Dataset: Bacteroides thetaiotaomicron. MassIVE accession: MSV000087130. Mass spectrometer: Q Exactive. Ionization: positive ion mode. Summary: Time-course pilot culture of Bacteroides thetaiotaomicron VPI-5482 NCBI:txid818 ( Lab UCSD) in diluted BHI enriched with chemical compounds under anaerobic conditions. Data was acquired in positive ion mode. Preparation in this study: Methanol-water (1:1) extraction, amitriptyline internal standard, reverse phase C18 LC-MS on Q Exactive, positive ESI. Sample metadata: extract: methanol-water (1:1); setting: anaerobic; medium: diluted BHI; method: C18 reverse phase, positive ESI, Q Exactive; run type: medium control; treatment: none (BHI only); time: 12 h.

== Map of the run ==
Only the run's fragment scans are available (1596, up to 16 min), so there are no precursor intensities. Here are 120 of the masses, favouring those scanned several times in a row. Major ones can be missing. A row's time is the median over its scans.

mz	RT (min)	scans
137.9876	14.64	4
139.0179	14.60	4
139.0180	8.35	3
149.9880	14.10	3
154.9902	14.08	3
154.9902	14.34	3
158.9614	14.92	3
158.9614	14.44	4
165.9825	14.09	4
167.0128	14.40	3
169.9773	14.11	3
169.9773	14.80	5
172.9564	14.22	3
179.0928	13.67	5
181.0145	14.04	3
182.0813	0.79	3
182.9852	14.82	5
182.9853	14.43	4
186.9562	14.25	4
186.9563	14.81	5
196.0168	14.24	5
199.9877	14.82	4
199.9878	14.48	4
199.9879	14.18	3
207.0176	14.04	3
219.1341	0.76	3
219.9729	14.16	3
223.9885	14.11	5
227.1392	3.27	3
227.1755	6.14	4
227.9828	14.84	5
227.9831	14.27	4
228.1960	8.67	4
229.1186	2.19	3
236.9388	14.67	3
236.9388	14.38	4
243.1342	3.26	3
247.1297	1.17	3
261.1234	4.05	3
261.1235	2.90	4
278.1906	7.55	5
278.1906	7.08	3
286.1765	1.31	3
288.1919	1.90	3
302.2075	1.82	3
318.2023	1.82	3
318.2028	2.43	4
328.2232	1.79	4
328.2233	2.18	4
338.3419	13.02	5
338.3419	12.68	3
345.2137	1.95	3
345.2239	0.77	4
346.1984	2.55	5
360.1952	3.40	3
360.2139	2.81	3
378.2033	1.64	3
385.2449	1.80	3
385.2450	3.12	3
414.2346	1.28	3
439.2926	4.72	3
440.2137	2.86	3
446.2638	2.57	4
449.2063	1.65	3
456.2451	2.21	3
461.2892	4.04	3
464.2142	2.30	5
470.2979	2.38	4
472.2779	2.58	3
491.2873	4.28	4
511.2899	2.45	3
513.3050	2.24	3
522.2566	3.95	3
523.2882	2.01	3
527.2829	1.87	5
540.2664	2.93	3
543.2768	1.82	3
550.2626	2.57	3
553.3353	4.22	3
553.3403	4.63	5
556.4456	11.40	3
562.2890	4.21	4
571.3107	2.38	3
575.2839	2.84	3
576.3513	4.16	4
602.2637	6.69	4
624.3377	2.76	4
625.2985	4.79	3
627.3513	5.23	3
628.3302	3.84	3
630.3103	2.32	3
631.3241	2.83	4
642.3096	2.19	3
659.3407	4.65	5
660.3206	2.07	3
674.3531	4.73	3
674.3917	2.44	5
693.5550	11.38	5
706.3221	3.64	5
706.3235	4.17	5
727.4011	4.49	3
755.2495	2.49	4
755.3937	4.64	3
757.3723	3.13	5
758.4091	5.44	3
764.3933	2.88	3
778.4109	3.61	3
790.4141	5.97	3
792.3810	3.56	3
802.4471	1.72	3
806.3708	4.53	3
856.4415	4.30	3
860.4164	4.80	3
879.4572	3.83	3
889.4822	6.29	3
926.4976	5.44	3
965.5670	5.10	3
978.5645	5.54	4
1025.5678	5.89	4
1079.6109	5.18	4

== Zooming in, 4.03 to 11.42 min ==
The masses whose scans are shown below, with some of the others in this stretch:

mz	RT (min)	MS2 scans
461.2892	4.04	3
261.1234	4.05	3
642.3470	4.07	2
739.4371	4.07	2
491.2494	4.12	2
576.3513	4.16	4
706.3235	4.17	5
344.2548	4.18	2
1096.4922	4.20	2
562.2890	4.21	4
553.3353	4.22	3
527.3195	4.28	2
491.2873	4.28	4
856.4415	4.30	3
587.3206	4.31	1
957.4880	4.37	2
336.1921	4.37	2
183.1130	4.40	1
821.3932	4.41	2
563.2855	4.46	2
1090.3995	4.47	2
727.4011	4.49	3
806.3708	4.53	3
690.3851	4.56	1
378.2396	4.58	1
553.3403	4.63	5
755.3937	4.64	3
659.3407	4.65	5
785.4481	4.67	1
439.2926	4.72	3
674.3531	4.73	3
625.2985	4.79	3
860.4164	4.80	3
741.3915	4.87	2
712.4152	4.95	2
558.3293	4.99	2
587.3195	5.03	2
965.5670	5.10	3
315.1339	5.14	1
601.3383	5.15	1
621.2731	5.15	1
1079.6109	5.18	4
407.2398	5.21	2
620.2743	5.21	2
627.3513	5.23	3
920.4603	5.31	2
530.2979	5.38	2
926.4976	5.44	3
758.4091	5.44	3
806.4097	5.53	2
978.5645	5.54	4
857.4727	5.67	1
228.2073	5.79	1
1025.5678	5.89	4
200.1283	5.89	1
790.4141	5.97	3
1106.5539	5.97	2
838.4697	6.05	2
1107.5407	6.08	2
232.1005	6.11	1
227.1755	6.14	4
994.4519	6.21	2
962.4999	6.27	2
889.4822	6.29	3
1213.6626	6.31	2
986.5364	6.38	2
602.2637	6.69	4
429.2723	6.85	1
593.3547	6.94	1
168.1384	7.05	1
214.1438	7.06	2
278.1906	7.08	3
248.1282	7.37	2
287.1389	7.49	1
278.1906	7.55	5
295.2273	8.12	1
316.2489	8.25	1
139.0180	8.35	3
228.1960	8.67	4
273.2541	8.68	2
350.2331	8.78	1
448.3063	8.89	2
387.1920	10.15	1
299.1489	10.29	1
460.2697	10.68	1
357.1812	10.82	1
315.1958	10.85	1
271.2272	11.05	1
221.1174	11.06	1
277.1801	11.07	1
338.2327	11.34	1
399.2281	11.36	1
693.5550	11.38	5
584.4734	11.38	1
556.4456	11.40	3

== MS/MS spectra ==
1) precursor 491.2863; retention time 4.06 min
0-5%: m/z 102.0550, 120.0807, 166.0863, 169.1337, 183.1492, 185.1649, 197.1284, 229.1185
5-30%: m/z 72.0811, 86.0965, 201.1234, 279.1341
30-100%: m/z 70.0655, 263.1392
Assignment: Ion C25H39N4O6+, likely [M+H]+ of C25H38N4O6; structure open.
Peaks:
70.0655: C4H8N+
72.0811: C4H10N+
86.0965: C5H12N+
183.1492: C10H19N2O+
201.1234: C9H17N2O3+
263.1392: C14H19N2O3+
279.1341: C14H19N2O4+

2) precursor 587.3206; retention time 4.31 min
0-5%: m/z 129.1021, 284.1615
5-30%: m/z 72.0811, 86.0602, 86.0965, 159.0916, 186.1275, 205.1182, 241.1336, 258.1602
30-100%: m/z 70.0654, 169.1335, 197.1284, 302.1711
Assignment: Tentative composition C29H43N6O7+. This spectrum alone may not be enough to confirm it.
Peaks:
70.0654: C4H8N+
72.0811: C4H10N+
86.0602: C4H8NO+
86.0965: C5H12N+
129.1021: C6H13N2O+
159.0916: C10H11N2+
169.1335: C9H17N2O+
186.1275: C13H16N+
197.1284: C10H17N2O2+
205.1182: C8H17N2O4+
241.1336: C15H17N2O+
258.1602: C15H20N3O+
284.1615: C13H22N3O4+
302.1711: C13H24N3O5+

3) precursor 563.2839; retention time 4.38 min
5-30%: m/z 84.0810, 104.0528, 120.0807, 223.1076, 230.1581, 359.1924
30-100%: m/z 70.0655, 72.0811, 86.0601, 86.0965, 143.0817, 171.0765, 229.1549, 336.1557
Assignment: Ion C26H39N6O8+, likely [M+H]+ of C26H38N6O8; structure open.
Peaks:
70.0655: C4H8N+
72.0811: C4H10N+
84.0810: C5H10N+
86.0601: C4H8NO+
86.0965: C5H12N+
120.0807: C8H10N+
143.0817: C6H11N2O2+
171.0765: C7H11N2O3+
223.1076: C11H15N2O3+
229.1549: C11H21N2O3+
336.1557: C16H22N3O5+
359.1924: C15H27N4O6+

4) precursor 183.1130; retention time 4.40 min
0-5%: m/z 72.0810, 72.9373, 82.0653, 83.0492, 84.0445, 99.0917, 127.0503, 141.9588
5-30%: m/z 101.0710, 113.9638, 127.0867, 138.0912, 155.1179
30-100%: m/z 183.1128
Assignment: Composition C9H15N2O2+; not identified further. May be an in-source fragment.
Peaks:
72.0810: C4H10N+ (C5H5NO2 lost)
82.0653: C5H8N+ (C4H7NO2 lost)
83.0492: C5H7O+ (C4H8N2O lost)
84.0445: C4H6NO+ (C5H9NO lost)
99.0917: C5H11N2+ (C4H4O2 lost)
101.0710: C4H9N2O+ (C5H6O lost)
127.0503: C5H7N2O2+ (C4H8 lost)
127.0867: C6H11N2O+ (C3H4O lost)
138.0912: C8H12NO+ (CH3NO lost)
155.1179: C8H15N2O+ (CO lost)
183.1128: precursor

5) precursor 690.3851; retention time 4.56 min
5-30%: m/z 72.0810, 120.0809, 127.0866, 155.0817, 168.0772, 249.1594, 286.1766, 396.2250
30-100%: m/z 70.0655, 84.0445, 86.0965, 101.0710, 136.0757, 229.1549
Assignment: Low-mass fragments fit 155.0817 C7H11N2O2+, 136.0757 C8H10NO+, 127.0866 C6H11N2O+, 120.0809 C8H10N+, 101.0710 C4H9N2O+, 86.0965 C5H12N+, 84.0445 C4H6NO+, 72.0810 C4H10N+, 70.0655 C4H8N+. Formula: undetermined. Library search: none.

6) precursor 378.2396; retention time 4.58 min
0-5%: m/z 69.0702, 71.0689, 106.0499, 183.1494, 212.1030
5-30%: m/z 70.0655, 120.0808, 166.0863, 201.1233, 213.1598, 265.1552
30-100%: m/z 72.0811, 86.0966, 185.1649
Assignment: Ion C20H32N3O4+, likely [M+H]+ of C20H31N3O4; structure open. Class: Polypeptides.
Ranked candidates for C20H31N3O4 [M+H]+:
Ile-Val-Phe, CCC(C)C(N)C(=O)NC(C(=O)NC(Cc1ccccc1)C(=O)O)C(C)C 0.44
Leu-Val-Phe, CC(C)CC(N)C(=O)NC(C(=O)NC(Cc1ccccc1)C(=O)O)C(C)C 0.04
Val-Ile-Phe, CCC(C)C(NC(=O)C(N)C(C)C)C(=O)NC(Cc1ccccc1)C(=O)O 0.03
not listed 0.49
Peaks:
70.0655: C4H8N+
72.0811: C4H10N+
86.0966: C5H12N+
120.0808: C8H10N+
166.0863: C9H12NO2+
185.1649: C10H21N2O+ (C10H11NO3 lost)
201.1233: C9H17N2O3+ (C11H15NO lost)
212.1030: C9H14N3O3+ (C11H18O lost)
213.1598: C11H21N2O2+ (C9H11NO2 lost)
265.1552: C14H21N2O3+ (C6H11NO lost)

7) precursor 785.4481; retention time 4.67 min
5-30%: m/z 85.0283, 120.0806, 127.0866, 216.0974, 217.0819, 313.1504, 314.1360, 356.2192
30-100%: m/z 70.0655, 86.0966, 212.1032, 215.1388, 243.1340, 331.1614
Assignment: Low-mass fragments fit 127.0866 C6H11N2O+, 120.0806 C8H10N+, 86.0966 C5H12N+, 85.0283 C4H5O2+, 70.0655 C4H8N+. Formula: undetermined. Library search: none.

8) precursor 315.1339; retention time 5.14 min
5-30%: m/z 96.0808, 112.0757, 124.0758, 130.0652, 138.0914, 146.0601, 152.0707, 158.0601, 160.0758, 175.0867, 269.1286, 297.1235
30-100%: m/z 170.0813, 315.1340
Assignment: Ion C17H19N2O4+, likely [M+H]+ of C17H18N2O4; structure open.
Peaks:
96.0808: C6H10N+
112.0757: C6H10NO+
124.0758: C7H10NO+ (C10H9NO3 lost)
130.0652: C9H8N+ (C8H11NO4 lost)
138.0914: C8H12NO+ (C9H7NO3 lost)
146.0601: C9H8NO+ (C8H11NO3 lost)
152.0707: C8H10NO2+ (C9H9NO2 lost)
158.0601: C10H8NO+ (C7H11NO3 lost)
160.0758: C10H10NO+ (C7H9NO3 lost)
170.0813: C8H12NO3+ (C9H7NO lost)
175.0867: C10H11N2O+ (C7H8O3 lost)
269.1286: C16H17N2O2+ (CH2O2 lost)
297.1235: C17H17N2O3+ (H2O lost)
315.1340: precursor

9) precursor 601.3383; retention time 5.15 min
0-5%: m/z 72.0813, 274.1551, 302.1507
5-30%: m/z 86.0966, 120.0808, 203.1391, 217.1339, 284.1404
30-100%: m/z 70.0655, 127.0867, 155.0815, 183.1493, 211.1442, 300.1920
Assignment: Composition C30H45N6O7+; not identified further. Class: Polypeptides.
Peaks:
70.0655: C4H8N+
86.0966: C5H12N+
120.0808: C8H10N+
127.0867: C6H11N2O+
155.0815: C7H11N2O2+
183.1493: C10H19N2O+
203.1391: C9H19N2O3+
211.1442: C11H19N2O2+
217.1339: C13H17N2O+
300.1920: C14H26N3O4+
302.1507: C16H20N3O3+

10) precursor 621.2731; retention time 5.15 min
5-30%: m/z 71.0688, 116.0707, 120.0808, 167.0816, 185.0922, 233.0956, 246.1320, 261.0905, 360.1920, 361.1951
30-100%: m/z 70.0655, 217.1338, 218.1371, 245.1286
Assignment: Low-mass fragments fit 167.0816 C8H11N2O2+, 120.0808 C8H10N+, 116.0707 C5H10NO2+, 70.0655 C4H8N+. Formula: undetermined. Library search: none.

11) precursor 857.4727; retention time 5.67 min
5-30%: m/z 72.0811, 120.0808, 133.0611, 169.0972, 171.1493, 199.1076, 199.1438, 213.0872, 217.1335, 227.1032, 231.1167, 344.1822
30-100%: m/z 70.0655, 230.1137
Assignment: Composition C42H65N8O11+; not identified further. Class: Carboxylic acids and derivatives.
Peaks:
70.0655: C4H8N+
72.0811: C4H10N+
120.0808: C8H10N+
133.0611: C4H9N2O3+
169.0972: C8H13N2O2+
171.1493: C9H19N2O+
199.1076: C9H15N2O3+
199.1438: C10H19N2O2+
213.0872: C9H13N2O4+
217.1335: C13H17N2O+
230.1137: C9H16N3O4+

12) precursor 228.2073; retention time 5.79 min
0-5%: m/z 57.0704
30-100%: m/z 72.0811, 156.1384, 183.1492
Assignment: Composition C12H26N3O+; not identified further.
Peaks:
72.0811: C4H10N+ (C8H16N2O lost)
156.1384: C9H18NO+ (C3H8N2 lost)
183.1492: C10H19N2O+ (C2H7N lost)

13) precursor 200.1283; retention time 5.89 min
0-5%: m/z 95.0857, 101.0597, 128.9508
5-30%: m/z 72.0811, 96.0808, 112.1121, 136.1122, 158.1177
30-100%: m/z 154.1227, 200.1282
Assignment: Ion C10H18NO3+, likely [M+H]+ of C10H17NO3; structure open. Class: Carboxylic acids and derivatives.
Ranked candidates for C10H17NO3 [M+H]+:
3-methyl-2-[[(Z)-4-oxopent-2-en-2-yl]amino]butanoic acid, CC(=O)C=C(C)NC(C(=O)O)C(C)C 0.45
not listed 0.55
Peaks:
72.0811: C4H10N+ (C6H8O3 lost)
95.0857: C7H11+ (C3H7NO3 lost)
96.0808: C6H10N+ (C4H8O3 lost)
112.1121: C7H14N+ (C3H4O3 lost)
136.1122: C9H14N+ (CH2O2 + H2O lost)
154.1227: C9H16NO+ (CH2O2 lost)
158.1177: C8H16NO2+ (C2H2O lost)
200.1282: precursor

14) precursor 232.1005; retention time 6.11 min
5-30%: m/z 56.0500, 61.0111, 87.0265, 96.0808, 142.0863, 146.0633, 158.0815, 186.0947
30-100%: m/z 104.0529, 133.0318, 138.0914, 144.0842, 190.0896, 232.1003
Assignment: Ion C10H18NO3S+, likely [M+H]+ of C10H17NO3S; structure open. Class: Carboxylic acids and derivatives.
Ranked candidates for C10H17NO3S [M+H]+:
CSCCC(NC(C)=CC(C)=O)C(=O)O (in silico) 0.19
not listed 0.81
Peaks:
56.0500: C3H6N+ (C7H12O3S lost)
61.0111: C2H5S+ (C8H13NO3 lost)
87.0265: C4H7S+ (C6H11NO3 lost)
96.0808: C6H10N+ (C4H8O3S lost)
104.0529: C4H10NS+ (C6H8O3 lost)
133.0318: C5H9O2S+ (C5H9NO lost)
138.0914: C8H12NO+ (C2H6O2S lost)
142.0863: C7H12NO2+ (C3H6OS lost)
144.0842: C7H14NS+ (C3H4O3 lost)
146.0633: C6H12NOS+ (C4H6O2 lost)
158.0815: C7H12NO3+ (C3H6S lost)
186.0947: C9H16NOS+ (CH2O2 lost)
190.0896: C8H16NO2S+ (C2H2O lost)
232.1003: precursor

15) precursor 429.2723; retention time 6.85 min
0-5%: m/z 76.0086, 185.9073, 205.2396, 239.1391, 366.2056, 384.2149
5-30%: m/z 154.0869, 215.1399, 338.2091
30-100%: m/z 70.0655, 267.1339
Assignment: Tentative composition C20H37N4O6+.
Peaks:
70.0655: C4H8N+
154.0869: C8H12NO2+
215.1399: C10H19N2O3+
267.1339: C13H19N2O4+ (C7H18N2O2 lost)

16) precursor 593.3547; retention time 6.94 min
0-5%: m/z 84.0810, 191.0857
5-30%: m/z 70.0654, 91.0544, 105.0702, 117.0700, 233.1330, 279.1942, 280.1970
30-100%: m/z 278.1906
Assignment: Low-mass fragments fit 117.0700 C9H9+, 105.0702 C8H9+, 91.0544 C7H7+, 70.0654 C4H8N+. Formula candidates: C30H49N4O8+, score 0.23. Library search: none.

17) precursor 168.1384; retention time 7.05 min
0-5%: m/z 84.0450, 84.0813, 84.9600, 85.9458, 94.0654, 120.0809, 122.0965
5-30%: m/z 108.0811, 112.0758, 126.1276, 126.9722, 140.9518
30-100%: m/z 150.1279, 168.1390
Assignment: Composition C10H18NO+; not identified further.
Peaks:
84.0450: C4H6NO+ (C6H12 lost)
84.0813: C5H10N+ (C5H8O lost)
94.0654: C6H8N+ (C4H10O lost)
108.0811: C7H10N+ (C3H8O lost)
112.0758: C6H10NO+ (C4H8 lost)
120.0809: C8H10N+
122.0965: C8H12N+ (C2H6O lost)
126.1276: C8H16N+ (C2H2O lost)
150.1279: C10H16N+ (H2O lost)
168.1390: precursor

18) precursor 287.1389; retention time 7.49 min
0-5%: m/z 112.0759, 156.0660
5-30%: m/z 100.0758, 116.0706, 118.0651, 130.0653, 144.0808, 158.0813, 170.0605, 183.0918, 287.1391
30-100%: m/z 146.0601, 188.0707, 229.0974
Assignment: Composition C16H19N2O3+; not identified further.
Peaks:
100.0758: C5H10NO+ (C11H9NO2 lost)
112.0759: C6H10NO+ (C10H9NO2 lost)
116.0706: C5H10NO2+ (C11H9NO lost)
118.0651: C8H8N+ (C8H11NO3 lost)
130.0653: C9H8N+ (C7H11NO3 lost)
144.0808: C10H10N+ (C6H9NO3 lost)
146.0601: C9H8NO+ (C7H11NO2 lost)
156.0660: C7H10NO3+ (C9H9N lost)
158.0813: C7H12NO3+ (C9H7N lost)
170.0605: C11H8NO+ (C5H11NO2 lost)
183.0918: C12H11N2+ (C4H8O3 lost)
188.0707: C11H10NO2+ (C5H9NO lost)
229.0974: C13H13N2O2+ (C3H6O lost)
287.1391: precursor

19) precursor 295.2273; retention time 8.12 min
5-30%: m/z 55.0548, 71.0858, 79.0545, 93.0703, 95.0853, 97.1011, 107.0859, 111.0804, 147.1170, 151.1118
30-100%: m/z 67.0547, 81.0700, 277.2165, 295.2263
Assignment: Ion C18H31O3+, likely [M+H]+ of C18H30O3; structure open. Class: Fatty Acyls.
Peaks:
55.0548: C4H7+
67.0547: C5H7+
71.0858: C5H11+
79.0545: C6H7+
81.0700: C6H9+
93.0703: C7H9+
95.0853: C7H11+
97.1011: C7H13+ (C11H18O3 lost)
107.0859: C8H11+ (C10H20O3 lost)
111.0804: C7H11O+ (C11H20O2 lost)
147.1170: C11H15+ (C7H16O3 lost)
151.1118: C10H15O+ (C8H16O2 lost)
277.2165: C18H29O2+ (H2O lost)
295.2263: precursor

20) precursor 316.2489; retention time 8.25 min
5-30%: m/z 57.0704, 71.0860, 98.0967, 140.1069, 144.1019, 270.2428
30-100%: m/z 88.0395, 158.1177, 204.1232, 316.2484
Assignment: Composition C17H34NO4+; not identified further. Class: Carboxylic acids and derivatives.
Peaks:
57.0704: C4H9+
71.0860: C5H11+
88.0395: C3H6NO2+
98.0967: C6H12N+
140.1069: C8H14NO+ (C9H20O3 lost)
144.1019: C7H14NO2+ (C10H20O2 lost)
158.1177: C8H16NO2+ (C9H18O2 lost)
204.1232: C9H18NO4+ (C8H16 lost)
270.2428: C16H32NO2+ (CH2O2 lost)
316.2484: precursor

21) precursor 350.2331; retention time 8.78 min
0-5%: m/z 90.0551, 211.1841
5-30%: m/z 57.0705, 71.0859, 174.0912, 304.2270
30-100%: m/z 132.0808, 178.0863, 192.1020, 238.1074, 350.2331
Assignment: Ion C20H32NO4+, likely [M+H]+ of C20H31NO4; structure open. Class: Carboxylic acids and derivatives.
Ranked candidates for C20H31NO4 [M+H]+:
CCCCC(CC)COC(=O)CCNC(Cc1ccccc1)C(=O)O (in silico) 0.16
not listed 0.84
Peaks:
57.0705: C4H9+
71.0859: C5H11+
132.0808: C9H10N+
174.0912: C11H12NO+ (C9H20O3 lost)
178.0863: C10H12NO2+ (C10H20O2 lost)
192.1020: C11H14NO2+ (C9H18O2 lost)
238.1074: C12H16NO4+ (C8H16 lost)
304.2270: C19H30NO2+ (CH2O2 lost)
350.2331: precursor

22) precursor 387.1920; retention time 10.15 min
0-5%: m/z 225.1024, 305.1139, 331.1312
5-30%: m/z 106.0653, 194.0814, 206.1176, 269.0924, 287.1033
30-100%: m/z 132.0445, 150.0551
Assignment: Ion C21H27N2O5+, likely [M+H]+ of C21H26N2O5; structure open. Class: Benzene and substituted derivatives.
Peaks:
106.0653: C7H8N+
132.0445: C8H6NO+
150.0551: C8H8NO2+
194.0814: C10H12NO3+ (C11H15NO2 lost)
206.1176: C12H16NO2+ (C9H11NO3 lost)
269.0924: C15H13N2O3+ (C6H14O2 lost)
287.1033: C15H15N2O4+ (C6H12O lost)

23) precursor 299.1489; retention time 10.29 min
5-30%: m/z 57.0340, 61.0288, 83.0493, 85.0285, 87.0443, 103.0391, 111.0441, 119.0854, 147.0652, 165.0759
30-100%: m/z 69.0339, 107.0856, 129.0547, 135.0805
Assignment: Ion C15H23O6+, likely [M+H]+ of C15H22O6; structure open.
Ranked candidates for C15H22O6 [M+H]+:
Cc1ccc(C2OCC(O)C(C(O)C(O)CO)O2)cc1C 0.14
Cc1ccc(C2OC(CO)C(O)C(C(O)CO)O2)cc1C 0.11
Cc1ccc(C2OCC(O)C(C(O)C(O)CO)O2)c(C)c1 0.05
not listed 0.70
Peaks:
57.0340: C3H5O+
61.0288: C2H5O2+
69.0339: C4H5O+
83.0493: C5H7O+
85.0285: C4H5O2+
87.0443: C4H7O2+
103.0391: C4H7O3+ (C11H16O3 lost)
107.0856: C8H11+ (C7H12O6 lost)
111.0441: C6H7O2+ (C9H16O4 lost)
119.0854: C9H11+ (C6H12O6 lost)
129.0547: C6H9O3+ (C9H14O3 lost)
135.0805: C9H11O+ (C6H12O5 lost)
147.0652: C6H11O4+ (C9H12O2 lost)
165.0759: C6H13O5+ (C9H10O lost)

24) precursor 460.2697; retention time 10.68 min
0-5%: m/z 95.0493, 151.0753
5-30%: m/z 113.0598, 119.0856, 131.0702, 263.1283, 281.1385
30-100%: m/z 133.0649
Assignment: Tentative composition C26H38NO6+.
Peaks:
113.0598: C6H9O2+
119.0856: C9H11+
131.0702: C6H11O3+
133.0649: C9H9O+
151.0753: C9H11O2+
263.1283: C15H19O4+ (C11H19NO2 lost)
281.1385: C15H21O5+ (C11H17NO lost)

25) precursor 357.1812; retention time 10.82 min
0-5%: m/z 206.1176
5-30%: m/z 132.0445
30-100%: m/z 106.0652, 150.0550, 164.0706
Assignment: Ion C20H25N2O4+, likely [M+H]+ of C20H24N2O4; structure open. Class: Benzene and substituted derivatives.
Ranked candidates for C20H24N2O4 [M+H]+:
CCCCOC(=O)Nc1ccc(Cc2ccc(NC(=O)OC)cc2)cc1 0.17
not listed 0.83
Peaks:
106.0652: C7H8N+
132.0445: C8H6NO+
150.0550: C8H8NO2+
164.0706: C9H10NO2+ (C11H15NO2 lost)

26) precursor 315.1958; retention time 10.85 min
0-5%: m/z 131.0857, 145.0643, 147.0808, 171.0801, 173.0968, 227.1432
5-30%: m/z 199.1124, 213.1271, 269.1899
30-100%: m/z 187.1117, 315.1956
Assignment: C20H26O3, seen as [M+H]+. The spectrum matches 1,4a-dimethyl-9-oxo-7-propan-2-yl-3,4,10,10a-tetrahydro-2H-phenanthrene-1-carboxylic acid, CC(C)c1ccc2c(c1)C(=O)CC1C(C)(C(=O)O)CCCC21C (MSI level 2). Class: Lipids and lipid-like molecules > Prenol lipids.
Peaks:
131.0857: C10H11+ (C10H16O3 lost)
145.0643: C10H9O+ (C10H18O2 lost)
147.0808: C10H11O+ (C10H16O2 lost)
171.0801: C12H11O+ (C8H16O2 lost)
173.0968: C12H13O+ (C8H14O2 lost)
187.1117: C13H15O+ (C7H12O2 lost)
199.1124: C14H15O+ (C6H12O2 lost)
213.1271: C15H17O+ (C5H10O2 lost)
227.1432: C16H19O+ (C4H8O2 lost)
269.1899: C19H25O+ (CH2O2 lost)
315.1956: precursor

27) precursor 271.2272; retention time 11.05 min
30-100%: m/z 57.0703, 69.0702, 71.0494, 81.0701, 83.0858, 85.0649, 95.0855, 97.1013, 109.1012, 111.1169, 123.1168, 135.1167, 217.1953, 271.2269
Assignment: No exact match. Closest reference: FA 18:2;O ([M+H]+ 297.2424), shifted by -26.0157 (-C2H2). Formula C16H30O3, [M+H]+. Reads as C2H2 fewer. The scaffold is a hypothesis.
Peaks:
57.0703: C4H9+
69.0702: C5H9+
71.0494: C4H7O+
81.0701: C6H9+ (C10H22O3 lost)
83.0858: C6H11+ (C10H20O3 lost)
85.0649: C5H9O+ (C11H22O2 lost)
95.0855: C7H11+ (C9H20O3 lost)
97.1013: C7H13+ (C9H18O3 lost)
109.1012: C8H13+ (C8H18O3 lost)
111.1169: C8H15+ (C8H16O3 lost)
123.1168: C9H15+ (C7H16O3 lost)
135.1167: C10H15+
217.1953: C16H25+ (3 H2O lost)
271.2269: precursor

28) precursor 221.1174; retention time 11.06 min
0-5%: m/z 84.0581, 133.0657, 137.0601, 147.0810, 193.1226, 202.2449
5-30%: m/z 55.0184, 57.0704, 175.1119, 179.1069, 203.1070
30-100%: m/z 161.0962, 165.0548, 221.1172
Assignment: Composition C13H17O3+; not identified further.
Peaks:
55.0184: C3H3O+ (C10H14O2 lost)
57.0704: C4H9+ (C9H8O3 lost)
137.0601: C8H9O2+ (C5H8O lost)
161.0962: C11H13O+ (C2H4O2 lost)
165.0548: C9H9O3+ (C4H8 lost)
175.1119: C12H15O+ (CH2O2 lost)
179.1069: C11H15O2+ (C2H2O lost)
203.1070: C13H15O2+ (H2O lost)
221.1172: precursor

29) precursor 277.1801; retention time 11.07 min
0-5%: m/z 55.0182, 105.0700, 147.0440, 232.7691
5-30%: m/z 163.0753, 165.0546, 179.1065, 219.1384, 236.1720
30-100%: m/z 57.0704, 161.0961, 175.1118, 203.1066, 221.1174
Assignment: Composition C17H25O3+; not identified further.
Peaks:
55.0182: C3H3O+
57.0704: C4H9+
105.0700: C8H9+ (C9H16O3 lost)
147.0440: C9H7O2+ (C8H18O lost)
161.0961: C11H13O+ (C6H12O2 lost)
163.0753: C10H11O2+ (C7H14O lost)
165.0546: C9H9O3+ (C8H16 lost)
175.1118: C12H15O+ (C5H10O2 lost)
179.1065: C11H15O2+ (C6H10O lost)
203.1066: C13H15O2+ (C4H10O lost)
219.1384: C14H19O2+ (C3H6O lost)
221.1174: C13H17O3+ (C4H8 lost)

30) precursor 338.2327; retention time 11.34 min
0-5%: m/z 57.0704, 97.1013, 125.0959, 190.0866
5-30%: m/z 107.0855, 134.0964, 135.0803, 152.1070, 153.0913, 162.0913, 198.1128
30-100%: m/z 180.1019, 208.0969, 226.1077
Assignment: Composition C19H32NO4+; not identified further.
Peaks:
57.0704: C4H9+
107.0855: C8H11+
134.0964: C9H12N+
135.0803: C9H11O+
152.1070: C9H14NO+ (C10H18O3 lost)
153.0913: C9H13O2+ (C10H19NO2 lost)
162.0913: C10H12NO+ (C9H20O3 lost)
180.1019: C10H14NO2+ (C9H18O2 lost)
198.1128: C10H16NO3+ (C9H16O lost)
208.0969: C11H14NO3+ (C8H18O lost)
226.1077: C11H16NO4+ (C8H16 lost)

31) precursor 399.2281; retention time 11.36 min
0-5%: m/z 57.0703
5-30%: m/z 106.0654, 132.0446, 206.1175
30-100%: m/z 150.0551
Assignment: [M+H]+ of C23H30N2O4; a weak lead is CCCCOC(=O)Nc1ccc(Cc2ccc(NC(=O)OCCCC)cc2)cc1 or something close to it. Class: Benzene and substituted derivatives.
Ranked candidates for C23H30N2O4 [M+H]+:
CCCCOC(=O)Nc1ccc(Cc2ccc(NC(=O)OCCCC)cc2)cc1 0.20
CC(C)COC(=O)Nc1ccc(Cc2ccc(NC(=O)OCC(C)C)cc2)cc1 0.19
not listed 0.61
Peaks:
106.0654: C7H8N+
132.0446: C8H6NO+
150.0551: C8H8NO2+
206.1175: C12H16NO2+ (C11H15NO2 lost)

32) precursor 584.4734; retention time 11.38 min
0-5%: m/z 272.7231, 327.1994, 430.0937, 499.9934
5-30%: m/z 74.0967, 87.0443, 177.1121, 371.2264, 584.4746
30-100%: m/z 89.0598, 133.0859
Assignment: Composition C30H66NO9+; not identified further. Class: Organooxygen compounds.
Peaks:
87.0443: C4H7O2+
89.0598: C4H9O2+
133.0859: C6H13O3+
177.1121: C8H17O4+
371.2264: C16H35O9+
584.4746: precursor

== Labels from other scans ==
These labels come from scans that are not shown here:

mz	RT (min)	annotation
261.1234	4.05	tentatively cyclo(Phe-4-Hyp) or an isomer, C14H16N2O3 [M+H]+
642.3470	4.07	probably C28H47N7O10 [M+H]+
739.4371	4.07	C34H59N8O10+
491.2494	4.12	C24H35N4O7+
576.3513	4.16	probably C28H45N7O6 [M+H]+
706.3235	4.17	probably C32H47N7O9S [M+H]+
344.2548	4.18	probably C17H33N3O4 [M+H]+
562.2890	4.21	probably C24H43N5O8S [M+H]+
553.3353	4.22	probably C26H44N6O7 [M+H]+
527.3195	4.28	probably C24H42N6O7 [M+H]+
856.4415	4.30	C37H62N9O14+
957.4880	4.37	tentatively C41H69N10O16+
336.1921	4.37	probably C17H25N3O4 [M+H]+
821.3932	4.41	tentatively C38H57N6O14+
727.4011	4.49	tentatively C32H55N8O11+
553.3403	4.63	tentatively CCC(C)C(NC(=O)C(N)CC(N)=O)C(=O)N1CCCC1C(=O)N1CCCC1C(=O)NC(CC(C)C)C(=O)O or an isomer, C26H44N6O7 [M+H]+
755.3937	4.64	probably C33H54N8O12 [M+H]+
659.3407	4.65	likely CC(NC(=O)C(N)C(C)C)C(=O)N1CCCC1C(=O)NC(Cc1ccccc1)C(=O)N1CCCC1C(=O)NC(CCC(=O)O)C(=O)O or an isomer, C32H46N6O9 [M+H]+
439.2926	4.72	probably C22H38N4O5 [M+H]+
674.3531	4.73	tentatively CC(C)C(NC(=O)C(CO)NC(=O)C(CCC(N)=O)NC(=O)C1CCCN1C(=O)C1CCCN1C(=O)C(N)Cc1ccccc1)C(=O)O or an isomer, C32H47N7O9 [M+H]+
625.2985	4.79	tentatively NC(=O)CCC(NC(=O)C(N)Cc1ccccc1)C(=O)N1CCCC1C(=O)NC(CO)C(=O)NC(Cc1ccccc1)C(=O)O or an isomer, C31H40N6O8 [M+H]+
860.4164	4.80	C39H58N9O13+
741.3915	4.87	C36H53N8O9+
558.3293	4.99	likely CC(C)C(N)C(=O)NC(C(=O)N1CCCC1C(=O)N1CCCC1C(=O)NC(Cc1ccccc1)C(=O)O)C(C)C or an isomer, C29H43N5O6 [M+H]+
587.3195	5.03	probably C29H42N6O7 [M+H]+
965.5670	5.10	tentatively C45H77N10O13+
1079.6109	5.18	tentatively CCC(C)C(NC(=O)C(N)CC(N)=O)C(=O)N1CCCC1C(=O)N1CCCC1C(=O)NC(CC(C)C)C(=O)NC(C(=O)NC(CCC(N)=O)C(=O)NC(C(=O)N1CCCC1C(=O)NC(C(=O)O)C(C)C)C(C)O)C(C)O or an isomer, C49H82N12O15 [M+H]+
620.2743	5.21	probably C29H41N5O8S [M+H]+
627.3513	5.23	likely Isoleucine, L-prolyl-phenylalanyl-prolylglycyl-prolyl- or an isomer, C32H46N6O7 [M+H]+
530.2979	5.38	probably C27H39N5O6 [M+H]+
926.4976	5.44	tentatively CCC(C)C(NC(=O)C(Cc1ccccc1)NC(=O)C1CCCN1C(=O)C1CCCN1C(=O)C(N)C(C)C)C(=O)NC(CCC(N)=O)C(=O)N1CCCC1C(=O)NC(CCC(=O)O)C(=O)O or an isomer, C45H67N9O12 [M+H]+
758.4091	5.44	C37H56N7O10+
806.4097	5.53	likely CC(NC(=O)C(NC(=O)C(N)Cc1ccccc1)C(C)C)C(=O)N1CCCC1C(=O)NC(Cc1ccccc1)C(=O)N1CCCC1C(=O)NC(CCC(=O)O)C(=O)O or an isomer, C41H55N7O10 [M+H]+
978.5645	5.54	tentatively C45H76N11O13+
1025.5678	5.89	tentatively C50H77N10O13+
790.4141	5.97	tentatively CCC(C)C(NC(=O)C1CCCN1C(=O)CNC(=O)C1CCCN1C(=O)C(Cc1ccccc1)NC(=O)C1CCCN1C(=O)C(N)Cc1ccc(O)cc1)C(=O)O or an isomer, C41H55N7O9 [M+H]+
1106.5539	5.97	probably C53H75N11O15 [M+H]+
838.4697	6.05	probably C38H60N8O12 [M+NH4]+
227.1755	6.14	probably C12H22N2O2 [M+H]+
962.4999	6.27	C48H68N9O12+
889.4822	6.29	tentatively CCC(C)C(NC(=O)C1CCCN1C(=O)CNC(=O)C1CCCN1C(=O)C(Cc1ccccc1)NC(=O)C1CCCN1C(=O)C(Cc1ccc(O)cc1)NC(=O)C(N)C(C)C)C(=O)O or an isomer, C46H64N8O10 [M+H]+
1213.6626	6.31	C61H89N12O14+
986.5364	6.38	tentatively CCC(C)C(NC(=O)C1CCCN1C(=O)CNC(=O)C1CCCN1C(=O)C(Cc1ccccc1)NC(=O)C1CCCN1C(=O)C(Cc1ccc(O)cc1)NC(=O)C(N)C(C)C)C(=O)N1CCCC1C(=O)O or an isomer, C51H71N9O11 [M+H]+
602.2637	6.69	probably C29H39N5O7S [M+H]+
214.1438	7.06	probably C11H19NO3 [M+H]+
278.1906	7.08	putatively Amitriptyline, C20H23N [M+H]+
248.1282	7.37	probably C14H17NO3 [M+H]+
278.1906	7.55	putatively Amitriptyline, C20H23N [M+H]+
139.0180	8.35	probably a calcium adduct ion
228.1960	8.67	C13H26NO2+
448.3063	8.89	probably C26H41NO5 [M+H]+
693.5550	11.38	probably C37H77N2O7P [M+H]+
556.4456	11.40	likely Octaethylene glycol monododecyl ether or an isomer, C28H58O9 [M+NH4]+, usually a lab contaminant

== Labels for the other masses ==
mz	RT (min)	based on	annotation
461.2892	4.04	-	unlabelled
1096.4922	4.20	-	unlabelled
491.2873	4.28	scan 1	probably C25H38N4O6 [M+H]+
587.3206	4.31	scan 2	tentatively C29H43N6O7+
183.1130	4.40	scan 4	probably C9H15N2O2+
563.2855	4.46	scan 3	probably C26H38N6O8 [M+H]+
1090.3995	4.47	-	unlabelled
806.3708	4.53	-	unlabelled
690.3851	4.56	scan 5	unlabelled
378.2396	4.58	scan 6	probably C20H31N3O4 [M+H]+
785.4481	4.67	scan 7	unlabelled
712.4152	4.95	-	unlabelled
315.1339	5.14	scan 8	probably C17H18N2O4 [M+H]+
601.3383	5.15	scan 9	C30H45N6O7+
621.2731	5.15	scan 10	unlabelled
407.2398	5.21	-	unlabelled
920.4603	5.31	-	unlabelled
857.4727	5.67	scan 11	C42H65N8O11+
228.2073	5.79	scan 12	C12H26N3O+
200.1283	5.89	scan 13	probably C10H17NO3 [M+H]+
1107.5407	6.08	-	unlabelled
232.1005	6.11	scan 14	probably C10H17NO3S [M+H]+
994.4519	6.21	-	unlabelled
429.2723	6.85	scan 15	tentatively C20H37N4O6+
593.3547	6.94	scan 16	unlabelled
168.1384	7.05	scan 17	C10H18NO+
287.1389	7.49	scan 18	C16H19N2O3+
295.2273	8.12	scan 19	probably C18H30O3 [M+H]+
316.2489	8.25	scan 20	C17H34NO4+
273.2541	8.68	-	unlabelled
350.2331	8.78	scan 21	probably C20H31NO4 [M+H]+
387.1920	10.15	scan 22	probably C21H26N2O5 [M+H]+
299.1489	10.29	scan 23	probably C15H22O6 [M+H]+
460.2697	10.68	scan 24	tentatively C26H38NO6+
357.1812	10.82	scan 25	probably C20H24N2O4 [M+H]+
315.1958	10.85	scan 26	putatively 1,4a-dimethyl-9-oxo-7-propan-2-yl-3,4,10,10a-tetrahydro-2H-phenanthrene-1-carboxylic acid, C20H26O3 [M+H]+
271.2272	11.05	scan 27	probably C16H30O3 [M+H]+
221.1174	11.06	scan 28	C13H17O3+
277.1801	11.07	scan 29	C17H25O3+
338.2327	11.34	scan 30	C19H32NO4+
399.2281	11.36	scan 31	tentatively CCCCOC(=O)Nc1ccc(Cc2ccc(NC(=O)OCCCC)cc2)cc1 or an isomer, C23H30N2O4 [M+H]+, usually a lab contaminant
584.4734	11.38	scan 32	C30H66NO9+, in a PEG-type series, so probably a contaminant